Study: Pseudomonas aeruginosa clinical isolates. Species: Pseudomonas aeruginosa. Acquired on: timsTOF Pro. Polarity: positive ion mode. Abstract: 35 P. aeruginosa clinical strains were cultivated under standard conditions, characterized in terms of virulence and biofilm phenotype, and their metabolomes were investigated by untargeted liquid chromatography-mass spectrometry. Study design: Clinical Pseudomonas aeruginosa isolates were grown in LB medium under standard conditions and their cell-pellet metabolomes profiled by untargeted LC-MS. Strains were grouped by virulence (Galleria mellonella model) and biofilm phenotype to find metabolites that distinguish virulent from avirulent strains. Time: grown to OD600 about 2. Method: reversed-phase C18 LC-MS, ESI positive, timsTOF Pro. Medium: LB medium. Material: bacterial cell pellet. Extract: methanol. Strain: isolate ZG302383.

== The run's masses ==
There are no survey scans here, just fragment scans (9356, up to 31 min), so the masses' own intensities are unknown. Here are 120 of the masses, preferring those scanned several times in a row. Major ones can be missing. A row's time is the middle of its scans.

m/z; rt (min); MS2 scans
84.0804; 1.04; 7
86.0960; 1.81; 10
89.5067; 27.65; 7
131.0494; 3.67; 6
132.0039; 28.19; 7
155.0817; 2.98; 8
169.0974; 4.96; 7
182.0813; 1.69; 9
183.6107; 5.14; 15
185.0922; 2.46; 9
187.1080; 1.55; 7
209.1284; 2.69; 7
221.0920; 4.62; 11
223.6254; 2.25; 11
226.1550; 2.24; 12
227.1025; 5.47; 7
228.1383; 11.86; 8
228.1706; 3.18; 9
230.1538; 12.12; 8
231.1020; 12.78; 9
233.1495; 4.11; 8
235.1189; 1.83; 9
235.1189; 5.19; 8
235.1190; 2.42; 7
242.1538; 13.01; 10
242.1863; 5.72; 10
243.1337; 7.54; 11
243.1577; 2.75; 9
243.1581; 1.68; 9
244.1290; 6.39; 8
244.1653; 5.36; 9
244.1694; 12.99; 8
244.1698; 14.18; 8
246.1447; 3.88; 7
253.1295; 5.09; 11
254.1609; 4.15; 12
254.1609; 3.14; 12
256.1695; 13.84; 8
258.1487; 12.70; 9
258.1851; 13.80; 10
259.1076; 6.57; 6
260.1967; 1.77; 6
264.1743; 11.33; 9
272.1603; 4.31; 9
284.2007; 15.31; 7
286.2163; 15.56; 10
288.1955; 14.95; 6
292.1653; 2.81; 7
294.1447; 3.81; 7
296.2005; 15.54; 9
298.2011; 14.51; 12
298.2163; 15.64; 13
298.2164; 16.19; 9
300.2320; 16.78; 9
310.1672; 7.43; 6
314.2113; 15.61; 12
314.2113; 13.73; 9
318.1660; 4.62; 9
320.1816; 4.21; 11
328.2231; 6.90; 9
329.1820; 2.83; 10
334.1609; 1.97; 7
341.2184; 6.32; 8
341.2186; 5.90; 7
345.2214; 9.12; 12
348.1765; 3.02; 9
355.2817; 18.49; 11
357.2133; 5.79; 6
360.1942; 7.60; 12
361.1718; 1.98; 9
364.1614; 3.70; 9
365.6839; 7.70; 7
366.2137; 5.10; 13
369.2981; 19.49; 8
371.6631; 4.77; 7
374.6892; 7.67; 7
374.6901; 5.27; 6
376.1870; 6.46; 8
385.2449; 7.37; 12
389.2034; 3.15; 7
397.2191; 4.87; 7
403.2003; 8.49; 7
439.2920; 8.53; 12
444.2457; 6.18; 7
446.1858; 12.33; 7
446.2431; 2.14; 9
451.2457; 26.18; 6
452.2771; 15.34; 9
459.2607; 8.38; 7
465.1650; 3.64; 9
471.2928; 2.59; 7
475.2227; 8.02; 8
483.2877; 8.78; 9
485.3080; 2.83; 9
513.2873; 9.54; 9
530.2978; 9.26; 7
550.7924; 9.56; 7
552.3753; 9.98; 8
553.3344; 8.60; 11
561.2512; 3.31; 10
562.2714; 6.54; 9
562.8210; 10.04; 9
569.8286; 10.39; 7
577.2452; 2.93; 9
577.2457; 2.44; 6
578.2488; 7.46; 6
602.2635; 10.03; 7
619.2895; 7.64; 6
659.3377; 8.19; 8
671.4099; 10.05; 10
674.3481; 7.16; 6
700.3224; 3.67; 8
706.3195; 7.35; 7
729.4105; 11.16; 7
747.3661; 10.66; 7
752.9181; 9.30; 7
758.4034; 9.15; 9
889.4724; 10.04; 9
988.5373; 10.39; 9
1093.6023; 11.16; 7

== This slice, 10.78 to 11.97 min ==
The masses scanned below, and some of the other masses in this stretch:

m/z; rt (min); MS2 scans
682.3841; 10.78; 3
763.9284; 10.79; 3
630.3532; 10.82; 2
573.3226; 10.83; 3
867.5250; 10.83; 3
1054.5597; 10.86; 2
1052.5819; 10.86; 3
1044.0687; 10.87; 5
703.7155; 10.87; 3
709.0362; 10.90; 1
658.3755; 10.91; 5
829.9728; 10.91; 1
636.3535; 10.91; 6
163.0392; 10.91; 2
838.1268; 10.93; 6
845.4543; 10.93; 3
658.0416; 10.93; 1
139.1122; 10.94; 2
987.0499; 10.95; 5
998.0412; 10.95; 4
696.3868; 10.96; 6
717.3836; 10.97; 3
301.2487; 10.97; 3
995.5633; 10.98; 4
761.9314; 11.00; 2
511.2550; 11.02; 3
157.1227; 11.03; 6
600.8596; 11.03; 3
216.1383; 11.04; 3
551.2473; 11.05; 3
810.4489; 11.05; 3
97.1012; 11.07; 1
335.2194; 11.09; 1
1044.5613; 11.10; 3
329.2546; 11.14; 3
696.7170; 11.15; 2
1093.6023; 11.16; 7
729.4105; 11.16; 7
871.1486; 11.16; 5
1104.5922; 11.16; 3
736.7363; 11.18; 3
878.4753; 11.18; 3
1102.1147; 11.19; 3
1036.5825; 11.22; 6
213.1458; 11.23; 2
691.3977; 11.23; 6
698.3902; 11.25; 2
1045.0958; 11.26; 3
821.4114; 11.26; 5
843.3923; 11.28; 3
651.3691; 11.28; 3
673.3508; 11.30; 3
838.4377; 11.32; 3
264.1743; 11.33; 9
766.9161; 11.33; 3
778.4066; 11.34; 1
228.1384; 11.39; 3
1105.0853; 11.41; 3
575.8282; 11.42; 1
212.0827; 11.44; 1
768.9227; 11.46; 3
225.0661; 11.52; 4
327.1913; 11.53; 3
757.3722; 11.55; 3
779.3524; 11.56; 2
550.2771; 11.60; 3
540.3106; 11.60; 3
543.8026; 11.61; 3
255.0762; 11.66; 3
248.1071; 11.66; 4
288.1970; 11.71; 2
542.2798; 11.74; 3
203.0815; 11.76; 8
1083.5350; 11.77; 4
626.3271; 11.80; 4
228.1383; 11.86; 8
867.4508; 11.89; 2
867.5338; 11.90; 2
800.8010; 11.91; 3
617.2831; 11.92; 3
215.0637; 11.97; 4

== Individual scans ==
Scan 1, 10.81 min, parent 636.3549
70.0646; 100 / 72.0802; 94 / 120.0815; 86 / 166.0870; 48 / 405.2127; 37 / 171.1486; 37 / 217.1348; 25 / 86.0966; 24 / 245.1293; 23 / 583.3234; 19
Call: Low-mass fragments fit 166.0870 C9H12NO2+, 120.0815 C8H10N+, 86.0966 C5H12N+, 72.0802 C4H10N+, 70.0646 C4H8N+. Often a marker: 120.0815 (phenylalanine immonium), 86.0966 (leucine or isoleucine immonium), 70.0646 (proline immonium); isomers are possible. Formula: undetermined. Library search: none.

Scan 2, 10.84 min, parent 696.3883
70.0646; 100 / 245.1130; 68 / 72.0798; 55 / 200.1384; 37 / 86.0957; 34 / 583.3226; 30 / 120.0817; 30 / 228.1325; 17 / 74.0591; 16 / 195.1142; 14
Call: Low-mass fragments fit 70.0646 C4H8N+. Often a marker: 70.0646 (proline immonium); isomers are possible. Formula: undetermined. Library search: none.

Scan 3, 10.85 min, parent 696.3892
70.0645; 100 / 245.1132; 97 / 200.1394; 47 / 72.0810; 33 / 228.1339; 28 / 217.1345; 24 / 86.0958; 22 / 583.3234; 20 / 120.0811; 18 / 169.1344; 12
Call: Low-mass fragments fit 169.1344 C9H17N2O+, 120.0811 C8H10N+, 86.0958 C5H12N+, 72.0810 C4H10N+, 70.0645 C4H8N+. Often a marker: 120.0811 (phenylalanine immonium), 86.0958 (leucine or isoleucine immonium), 70.0645 (proline immonium); isomers are possible. Formula: undetermined. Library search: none.

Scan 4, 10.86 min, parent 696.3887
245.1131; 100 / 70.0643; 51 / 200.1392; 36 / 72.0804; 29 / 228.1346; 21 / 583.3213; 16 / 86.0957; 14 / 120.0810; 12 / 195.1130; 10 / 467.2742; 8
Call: Low-mass fragments fit 120.0810 C8H10N+, 72.0804 C4H10N+. Formula: undetermined. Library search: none.

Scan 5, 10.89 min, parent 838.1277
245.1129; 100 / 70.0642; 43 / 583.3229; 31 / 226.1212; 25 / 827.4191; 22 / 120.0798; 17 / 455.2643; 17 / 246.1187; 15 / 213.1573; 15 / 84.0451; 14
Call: Ion formula probably C24H39N7O18P3S+. A better scan would help confirm this.
Annotated peaks:
- 84.0451 = C4H6NO+

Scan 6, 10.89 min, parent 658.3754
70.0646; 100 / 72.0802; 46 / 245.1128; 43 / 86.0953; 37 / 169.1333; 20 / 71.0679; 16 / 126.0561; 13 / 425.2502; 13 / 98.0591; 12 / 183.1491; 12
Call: Low-mass fragments fit 72.0802 C4H10N+, 70.0646 C4H8N+. Often a marker: 70.0646 (proline immonium); isomers are possible. Formula: undetermined. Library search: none.

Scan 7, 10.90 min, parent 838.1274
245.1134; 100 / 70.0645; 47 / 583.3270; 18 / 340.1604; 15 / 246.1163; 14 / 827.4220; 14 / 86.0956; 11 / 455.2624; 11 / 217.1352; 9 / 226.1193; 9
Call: Ion formula probably C24H39N7O18P3S+. A better scan would help confirm this.
Annotated peaks:
- 226.1193 = C10H16N3O3+
- 86.0956 = C5H12N+
- 70.0645 = C4H8N+

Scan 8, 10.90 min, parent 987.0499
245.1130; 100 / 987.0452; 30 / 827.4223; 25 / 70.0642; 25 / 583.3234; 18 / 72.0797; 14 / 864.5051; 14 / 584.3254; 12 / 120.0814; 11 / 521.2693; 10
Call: Low-mass fragments fit 120.0814 C8H10N+. Formula: undetermined. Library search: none.

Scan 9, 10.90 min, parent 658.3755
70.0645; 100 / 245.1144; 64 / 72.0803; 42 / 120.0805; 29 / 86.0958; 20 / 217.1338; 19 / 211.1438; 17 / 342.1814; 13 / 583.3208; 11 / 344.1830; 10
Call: Low-mass fragments fit 120.0805 C8H10N+, 72.0803 C4H10N+. Often a marker: 120.0805 (phenylalanine immonium); isomers are possible. Formula: undetermined. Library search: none.

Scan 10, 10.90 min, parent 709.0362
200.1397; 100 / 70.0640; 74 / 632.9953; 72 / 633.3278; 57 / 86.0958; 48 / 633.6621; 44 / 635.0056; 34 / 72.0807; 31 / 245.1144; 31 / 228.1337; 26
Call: Low-mass fragments fit 86.0958 C5H12N+, 72.0807 C4H10N+. Often a marker: 86.0958 (leucine or isoleucine immonium); isomers are possible. Formula: undetermined. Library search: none.

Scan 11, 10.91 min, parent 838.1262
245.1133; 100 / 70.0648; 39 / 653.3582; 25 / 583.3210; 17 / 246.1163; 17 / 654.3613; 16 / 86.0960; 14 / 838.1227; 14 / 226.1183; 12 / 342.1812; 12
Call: Ion formula probably C24H39N7O18P3S+. A better scan would help confirm this.
Annotated peaks:
- 838.1227 = C24H39N7O18P3S+ (precursor)
- 86.0960 = C5H12N+
- 70.0648 = C4H8N+

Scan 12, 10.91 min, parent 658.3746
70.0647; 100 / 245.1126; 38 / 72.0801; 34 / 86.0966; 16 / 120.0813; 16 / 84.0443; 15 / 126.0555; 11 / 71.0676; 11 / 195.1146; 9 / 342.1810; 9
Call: Low-mass fragments fit 126.0555 C6H8NO2+, 120.0813 C8H10N+, 86.0966 C5H12N+, 84.0443 C4H6NO+, 70.0647 C4H8N+. Often a marker: 120.0813 (phenylalanine immonium), 86.0966 (leucine or isoleucine immonium), 84.0443 (glutamate or glutamine fragment); isomers are possible. Formula: undetermined. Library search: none.

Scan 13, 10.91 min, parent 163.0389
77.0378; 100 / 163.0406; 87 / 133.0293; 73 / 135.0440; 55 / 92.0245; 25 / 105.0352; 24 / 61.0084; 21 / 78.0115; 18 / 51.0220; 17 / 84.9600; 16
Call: Tentatively 3-hydroxycumarine, O=c1oc2ccccc2cc1O or a related isomer (C9H6O3, [M+H]+).
Annotated peaks:
- 163.0406 = C9H7O3+ (precursor)
- 135.0440 = C8H7O2+ (CO lost)
- 133.0293 = C8H5O2+ (CH2O lost)
- 77.0378 = C6H5+ (C3H2O3 lost)
- 51.0220 = C4H3+
Structure candidates, most likely first:
- 3-hydroxycumarine, O=c1oc2ccccc2cc1O as [M+H]+ 0.39
- 3-hydroxy-4-methoxy-3H-2-benzofuran-1-one, COc1cccc2c1C(O)OC2=O as [M+H-H2O]+ 0.07
- 3-hydroxychromen-7-one, O=c1ccc2cc(O)coc-2c1 as [M+H]+ 0.04
- not listed 0.50

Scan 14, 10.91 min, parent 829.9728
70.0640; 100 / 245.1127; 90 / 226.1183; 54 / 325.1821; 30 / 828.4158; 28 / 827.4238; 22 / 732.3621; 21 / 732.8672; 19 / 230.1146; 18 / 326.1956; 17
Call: Formula: undetermined. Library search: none.

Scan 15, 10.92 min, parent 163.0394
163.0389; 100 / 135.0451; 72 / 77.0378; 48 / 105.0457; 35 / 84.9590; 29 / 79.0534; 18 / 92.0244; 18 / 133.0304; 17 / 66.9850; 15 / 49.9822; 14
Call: Ion formula probably C9H7O3+.

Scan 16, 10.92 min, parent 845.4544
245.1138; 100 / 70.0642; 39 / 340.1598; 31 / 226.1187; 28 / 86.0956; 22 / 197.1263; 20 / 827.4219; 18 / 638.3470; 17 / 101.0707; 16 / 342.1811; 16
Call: Ion formula probably C44H61N8O9+.
Annotated peaks:
- 827.4219 = C44H57N7O9+•
- 342.1811 = C19H24N3O3+
- 340.1598 = C13H26NO9+
- 226.1187 = C10H16N3O3+
- 101.0707 = C4H9N2O+
- 86.0956 = C5H12N+

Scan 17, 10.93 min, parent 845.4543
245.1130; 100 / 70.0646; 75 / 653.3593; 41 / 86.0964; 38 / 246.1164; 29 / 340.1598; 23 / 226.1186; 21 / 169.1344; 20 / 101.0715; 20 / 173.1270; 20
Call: Low-mass fragments fit 169.1344 C9H17N2O+, 101.0715 C4H9N2O+, 86.0964 C5H12N+, 70.0646 C4H8N+. Often a marker: 86.0964 (leucine or isoleucine immonium), 70.0646 (proline immonium); isomers are possible. Formula: undetermined. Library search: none.

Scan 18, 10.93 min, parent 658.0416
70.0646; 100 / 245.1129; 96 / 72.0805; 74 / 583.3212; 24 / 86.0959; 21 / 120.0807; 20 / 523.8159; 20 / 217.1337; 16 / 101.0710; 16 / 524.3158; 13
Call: Low-mass fragments fit 120.0807 C8H10N+, 101.0710 C4H9N2O+, 86.0959 C5H12N+, 72.0805 C4H10N+, 70.0646 C4H8N+. Often a marker: 120.0807 (phenylalanine immonium), 86.0959 (leucine or isoleucine immonium), 70.0646 (proline immonium); isomers are possible. Formula: undetermined. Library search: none.

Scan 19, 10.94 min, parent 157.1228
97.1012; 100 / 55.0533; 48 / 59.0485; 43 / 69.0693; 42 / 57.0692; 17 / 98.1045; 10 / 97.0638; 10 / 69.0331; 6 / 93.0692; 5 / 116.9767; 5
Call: Likely formula C9H16O2 ([M+H]+, ion C9H17O2+). Likely class: Lactones.
Annotated peaks:
- 97.1012 = C7H13+ (C2H4O2 lost)
- 93.0692 = C7H9+
- 69.0693 = C5H9+ (C4H8O2 lost)
- 69.0331 = C4H5O+ (C5H12O lost)
- 59.0485 = C3H7O+ (C6H10O lost)
- 57.0692 = C4H9+
- 55.0533 = C4H7+

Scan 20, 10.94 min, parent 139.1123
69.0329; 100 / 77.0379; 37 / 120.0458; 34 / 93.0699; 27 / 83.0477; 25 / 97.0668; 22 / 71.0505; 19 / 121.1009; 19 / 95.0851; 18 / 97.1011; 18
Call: The ion is C9H15O+. A better scan would help confirm this.
Annotated peaks:
- 121.1009 = C9H13+ (H2O lost)
- 97.1011 = C7H13+ (C2H2O lost)
- 95.0851 = C7H11+ (C2H4O lost)
- 93.0699 = C7H9+ (C2H6O lost)
- 77.0379 = C6H5+
- 69.0329 = C4H5O+ (C5H10 lost)
Structure candidates for C9H14O [M+H]+, most likely first:
- Isophorone, CC1=CC(=O)CC(C)(C)C1 0.31
- 3-ethenyl-2,2-dimethylcyclopentan-1-one, C=CC1CCC(=O)C1(C)C 0.04
- 3,4,4-trimethylcyclohex-2-en-1-one, CC1=CC(=O)CCC1(C)C 0.03
- not listed 0.62

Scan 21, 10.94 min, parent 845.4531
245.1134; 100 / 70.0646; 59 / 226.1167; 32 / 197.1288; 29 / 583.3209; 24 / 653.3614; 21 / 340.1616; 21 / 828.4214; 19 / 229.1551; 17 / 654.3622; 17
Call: Low-mass fragments fit 70.0646 C4H8N+. Often a marker: 70.0646 (proline immonium); isomers are possible. Formula: undetermined. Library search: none.

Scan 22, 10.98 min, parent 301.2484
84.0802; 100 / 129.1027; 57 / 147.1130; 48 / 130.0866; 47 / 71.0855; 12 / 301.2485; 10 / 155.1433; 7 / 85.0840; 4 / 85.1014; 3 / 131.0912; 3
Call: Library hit: Lys-C10:0; C16H32N2O3; [M+H]+; CCCCCCCCCC(=O)NC(CCCCN)C(=O)O. Ambiguous: C10:0 N-Acyl Lysine (CCCCCCCCCC(=O)NCCCCC(N)C(=O)O) fits too.
Annotated peaks:
- 301.2485 = C16H33N2O3+ (precursor)
- 155.1433 = C10H19O+
- 147.1130 = C6H15N2O2+
- 130.0866 = C6H12NO2+
- 129.1027 = C6H13N2O+
- 85.1014 = C6H13+
- 84.0802 = C5H10N+
- 71.0855 = C5H11+

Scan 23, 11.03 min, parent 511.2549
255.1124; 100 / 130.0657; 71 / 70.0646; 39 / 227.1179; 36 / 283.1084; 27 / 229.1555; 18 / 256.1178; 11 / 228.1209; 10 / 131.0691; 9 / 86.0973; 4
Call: Likely formula C27H34N4O6 ([M+H]+, ion C27H35N4O6+).
Annotated peaks:
- 283.1084 = C16H15N2O3+
- 255.1124 = C15H15N2O2+
- 229.1555 = C11H21N2O3+
- 227.1179 = C14H15N2O+
- 130.0657 = C9H8N+
- 86.0973 = C5H12N+
- 70.0646 = C4H8N+

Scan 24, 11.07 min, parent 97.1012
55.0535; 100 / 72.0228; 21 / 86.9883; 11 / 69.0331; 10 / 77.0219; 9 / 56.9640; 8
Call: The ion is C7H13+.
Annotated peaks:
- 55.0535 = C4H7+ (C3H6 lost)

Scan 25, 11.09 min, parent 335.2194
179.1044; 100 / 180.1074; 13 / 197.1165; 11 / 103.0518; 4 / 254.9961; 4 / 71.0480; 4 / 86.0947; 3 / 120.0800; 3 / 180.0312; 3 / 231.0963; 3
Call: Appears at about the same time as scan 19, and the two masses fit one molecule, C9H16O2, as [M+H]+ there and [2M+Na]+ here. So this ion is probably C18H32NaO4+.
Annotated peaks:
- 197.1165 = C11H17O3+
- 179.1044 = C9H16NaO2+

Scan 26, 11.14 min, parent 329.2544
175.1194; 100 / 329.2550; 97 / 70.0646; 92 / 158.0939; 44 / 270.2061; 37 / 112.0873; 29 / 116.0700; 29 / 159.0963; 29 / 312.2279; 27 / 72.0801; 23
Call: [M+H]+ of C16H32N4O3. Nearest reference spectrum C10:0 N-Acyl Arginine, OC(=O)C(CCCN=C(N)N)NC(=O)CCCCCCCCC; the fit is partial, so an isomer is as likely.
Annotated peaks:
- 329.2550 = C16H33N4O3+ (precursor)
- 312.2279 = C16H30N3O3+ (NH3 lost)
- 270.2061 = C15H28NO3+ (CH5N3 lost)
- 175.1194 = C6H15N4O2+
- 116.0700 = C5H10NO2+
- 112.0873 = C5H10N3+
- 72.0801 = C4H10N+
- 70.0646 = C4H8N+

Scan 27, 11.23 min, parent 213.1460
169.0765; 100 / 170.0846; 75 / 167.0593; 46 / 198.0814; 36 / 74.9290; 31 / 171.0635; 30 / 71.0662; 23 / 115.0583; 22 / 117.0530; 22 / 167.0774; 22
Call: Formula: undetermined. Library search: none.

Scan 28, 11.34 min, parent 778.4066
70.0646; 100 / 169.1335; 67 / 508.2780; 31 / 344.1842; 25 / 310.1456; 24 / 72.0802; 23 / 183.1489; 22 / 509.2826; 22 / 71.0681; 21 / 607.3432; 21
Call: Low-mass fragments fit 72.0802 C4H10N+, 70.0646 C4H8N+. Often a marker: 70.0646 (proline immonium); isomers are possible. Formula: undetermined. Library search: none.

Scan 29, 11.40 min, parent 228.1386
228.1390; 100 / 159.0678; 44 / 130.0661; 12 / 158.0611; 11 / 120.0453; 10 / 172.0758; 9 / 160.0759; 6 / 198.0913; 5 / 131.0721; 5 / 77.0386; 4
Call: Likely formula C15H17NO ([M+H]+, ion C15H18NO+). Likely class: Quinolines and derivatives.
Annotated peaks:
- 228.1390 = C15H18NO+ (precursor)
- 198.0913 = C13H12NO+ (C2H6 lost)
- 172.0758 = C11H10NO+ (C4H8 lost)
- 160.0759 = C10H10NO+ (C5H8 lost)
- 159.0678 = C10H9NO+•
- 158.0611 = C10H8NO+ (C5H10 lost)
- 130.0661 = C9H8N+ (C6H10O lost)
- 120.0453 = C7H6NO+
- 77.0386 = C6H5+
Structure candidates for C15H17NO [M+H]+, most likely first:
- 2-[(E)-3-methylpent-2-enyl]-1H-quinolin-4-one, CCC(C)=CCc1cc(=O)c2ccccc2[nH]1 0.18
- CCCC=CCc1cc(=O)c2ccccc2[nH]1 (in silico) 0.07
- not listed 0.75

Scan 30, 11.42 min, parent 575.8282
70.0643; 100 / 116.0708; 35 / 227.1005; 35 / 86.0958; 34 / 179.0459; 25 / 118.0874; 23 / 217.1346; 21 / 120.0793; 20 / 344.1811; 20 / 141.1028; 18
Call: Low-mass fragments fit 141.1028 C7H13N2O+, 116.0708 C5H10NO2+. Formula: undetermined. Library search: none.

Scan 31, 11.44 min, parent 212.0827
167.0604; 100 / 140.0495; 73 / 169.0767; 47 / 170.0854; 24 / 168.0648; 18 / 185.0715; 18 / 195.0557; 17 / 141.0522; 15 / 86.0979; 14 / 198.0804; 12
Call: Likely formula C12H9N3O ([M+H]+, ion C12H10N3O+).
Annotated peaks:
- 195.0557 = C12H7N2O+ (NH3 lost)
- 185.0715 = C11H9N2O+ (HCN lost)
- 169.0767 = C11H9N2+ (HNCO lost)
- 167.0604 = C11H7N2+ (CH3NO lost)
- 140.0495 = C10H6N+ (C2H4N2O lost)

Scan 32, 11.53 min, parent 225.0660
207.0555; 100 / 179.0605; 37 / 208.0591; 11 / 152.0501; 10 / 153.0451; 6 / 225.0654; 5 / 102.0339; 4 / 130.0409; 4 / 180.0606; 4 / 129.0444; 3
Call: phenazine-1-carboxylic acid, C13H8N2O2, [M+H]+, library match (level 2). SMILES O=C(O)c1cccc2nc3ccccc3nc12 Isomers are not excluded. Class: Diazanaphthalenes.
Annotated peaks:
- 225.0654 = C13H9N2O2+ (precursor)
- 207.0555 = C13H7N2O+ (H2O lost)
- 179.0605 = C12H7N2+ (CH2O2 lost)
- 152.0501 = C11H6N+ (C2H3NO2 lost)
- 129.0444 = C8H5N2+ (C5H4O2 lost)

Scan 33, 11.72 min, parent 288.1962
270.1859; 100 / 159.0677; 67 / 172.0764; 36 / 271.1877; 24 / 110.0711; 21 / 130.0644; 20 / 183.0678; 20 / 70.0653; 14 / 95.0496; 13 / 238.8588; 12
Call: The ion is C18H26NO2+.
Annotated peaks:
- 270.1859 = C18H24NO+ (H2O lost)
- 172.0764 = C11H10NO+
- 159.0677 = C10H9NO+•
- 130.0644 = C9H8N+
- 95.0496 = C6H7O+
- 70.0653 = C4H8N+

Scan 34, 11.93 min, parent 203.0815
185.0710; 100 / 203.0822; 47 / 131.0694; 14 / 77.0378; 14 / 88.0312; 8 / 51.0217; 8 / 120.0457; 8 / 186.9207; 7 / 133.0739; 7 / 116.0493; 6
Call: Tentatively Vasicinone, O=c1c2ccccc2nc2n1CCC2O (C11H10N2O2, [M+H]+).
Annotated peaks:
- 203.0822 = C11H11N2O2+ (precursor)
- 185.0710 = C11H9N2O+ (H2O lost)
- 116.0493 = C8H6N+ (C3H5NO2 lost)
- 77.0378 = C6H5+
Structure candidates for C11H10N2O2 [M+H]+, most likely first:
- Vasicinone, O=c1c2ccccc2nc2n1CCC2O 0.58
- not listed 0.42

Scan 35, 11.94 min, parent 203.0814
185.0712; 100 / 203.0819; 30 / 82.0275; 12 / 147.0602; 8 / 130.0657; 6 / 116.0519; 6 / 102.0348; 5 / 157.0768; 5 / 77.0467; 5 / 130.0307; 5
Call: Likely Vasicinone, O=c1c2ccccc2nc2n1CCC2O (C11H10N2O2, [M+H]+). A better scan would help confirm this.
Annotated peaks:
- 203.0819 = C11H11N2O2+ (precursor)
- 185.0712 = C11H9N2O+ (H2O lost)
- 157.0768 = C10H9N2+ (CH2O2 lost)
- 130.0657 = C9H8N+ (C2H3NO2 lost)
- 102.0348 = C7H4N+
Structure candidates for C11H10N2O2 [M+H]+, most likely first:
- Vasicinone, O=c1c2ccccc2nc2n1CCC2O 0.82
- not listed 0.18

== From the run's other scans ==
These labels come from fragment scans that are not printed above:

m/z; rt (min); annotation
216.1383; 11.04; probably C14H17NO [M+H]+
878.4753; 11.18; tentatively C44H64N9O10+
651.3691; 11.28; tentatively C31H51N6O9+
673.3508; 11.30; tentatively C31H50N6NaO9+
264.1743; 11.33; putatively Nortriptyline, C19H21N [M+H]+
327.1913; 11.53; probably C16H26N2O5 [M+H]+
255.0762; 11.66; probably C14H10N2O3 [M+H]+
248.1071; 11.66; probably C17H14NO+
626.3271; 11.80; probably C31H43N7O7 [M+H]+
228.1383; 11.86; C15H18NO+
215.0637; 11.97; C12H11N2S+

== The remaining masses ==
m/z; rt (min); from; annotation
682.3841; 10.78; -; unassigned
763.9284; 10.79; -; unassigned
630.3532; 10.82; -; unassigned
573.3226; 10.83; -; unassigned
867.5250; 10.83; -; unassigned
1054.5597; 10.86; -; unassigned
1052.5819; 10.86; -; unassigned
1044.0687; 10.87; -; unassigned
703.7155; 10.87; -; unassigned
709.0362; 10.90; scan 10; unassigned
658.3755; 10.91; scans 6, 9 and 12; unassigned
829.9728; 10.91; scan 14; unassigned
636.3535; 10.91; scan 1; unassigned
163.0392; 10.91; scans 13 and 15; tentatively 3-hydroxycumarine or an isomer, C9H6O3 [M+H]+
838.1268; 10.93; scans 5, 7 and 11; tentatively C24H39N7O18P3S+
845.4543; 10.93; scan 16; tentatively C44H61N8O9+
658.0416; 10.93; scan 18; unassigned
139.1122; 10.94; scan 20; probably C9H15O+
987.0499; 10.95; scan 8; unassigned
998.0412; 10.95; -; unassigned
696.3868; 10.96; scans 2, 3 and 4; unassigned
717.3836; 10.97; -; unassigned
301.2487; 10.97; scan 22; putatively Lys-C10:0 or an isomer, C16H32N2O3 [M+H]+
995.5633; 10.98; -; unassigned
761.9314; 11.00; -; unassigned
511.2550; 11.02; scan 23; probably C27H34N4O6 [M+H]+
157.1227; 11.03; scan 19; probably C9H16O2 [M+H]+
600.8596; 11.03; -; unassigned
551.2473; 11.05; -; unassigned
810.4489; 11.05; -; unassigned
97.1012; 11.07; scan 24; C7H13+
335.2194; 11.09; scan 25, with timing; probably [2M+Na]+ of the molecule that gives 157.1227 (C9H16O2)
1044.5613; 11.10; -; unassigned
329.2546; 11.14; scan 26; tentatively C10:0 N-Acyl Arginine or an isomer, C16H32N4O3 [M+H]+
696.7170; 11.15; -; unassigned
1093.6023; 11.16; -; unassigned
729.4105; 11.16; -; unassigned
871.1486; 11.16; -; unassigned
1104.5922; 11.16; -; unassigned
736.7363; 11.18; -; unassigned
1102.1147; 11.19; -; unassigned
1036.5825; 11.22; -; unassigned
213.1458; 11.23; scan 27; unassigned
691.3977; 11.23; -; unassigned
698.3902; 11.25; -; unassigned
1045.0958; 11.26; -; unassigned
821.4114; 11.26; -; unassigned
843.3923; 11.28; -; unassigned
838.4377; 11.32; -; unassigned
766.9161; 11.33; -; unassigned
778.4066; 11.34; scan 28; unassigned
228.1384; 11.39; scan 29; probably C15H17NO [M+H]+
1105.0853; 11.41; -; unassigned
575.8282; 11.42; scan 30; unassigned
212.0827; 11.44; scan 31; probably C12H9N3O [M+H]+
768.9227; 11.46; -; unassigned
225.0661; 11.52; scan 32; putatively phenazine-1-carboxylic acid, C13H8N2O2 [M+H]+
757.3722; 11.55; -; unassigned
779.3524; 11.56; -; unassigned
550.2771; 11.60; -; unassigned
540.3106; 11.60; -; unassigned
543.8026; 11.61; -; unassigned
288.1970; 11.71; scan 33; C18H26NO2+
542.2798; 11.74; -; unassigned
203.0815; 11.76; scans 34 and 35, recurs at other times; likely Vasicinone, C11H10N2O2 [M+H]+ (perhaps background, or a peak's tail)
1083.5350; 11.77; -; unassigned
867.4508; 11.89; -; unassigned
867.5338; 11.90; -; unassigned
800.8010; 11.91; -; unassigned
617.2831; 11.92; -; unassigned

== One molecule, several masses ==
- At 11.03 min, 2 masses probably come from one molecule, C9H16O2: 157.1227 [M+H]+ and 335.2194 [2M+Na]+.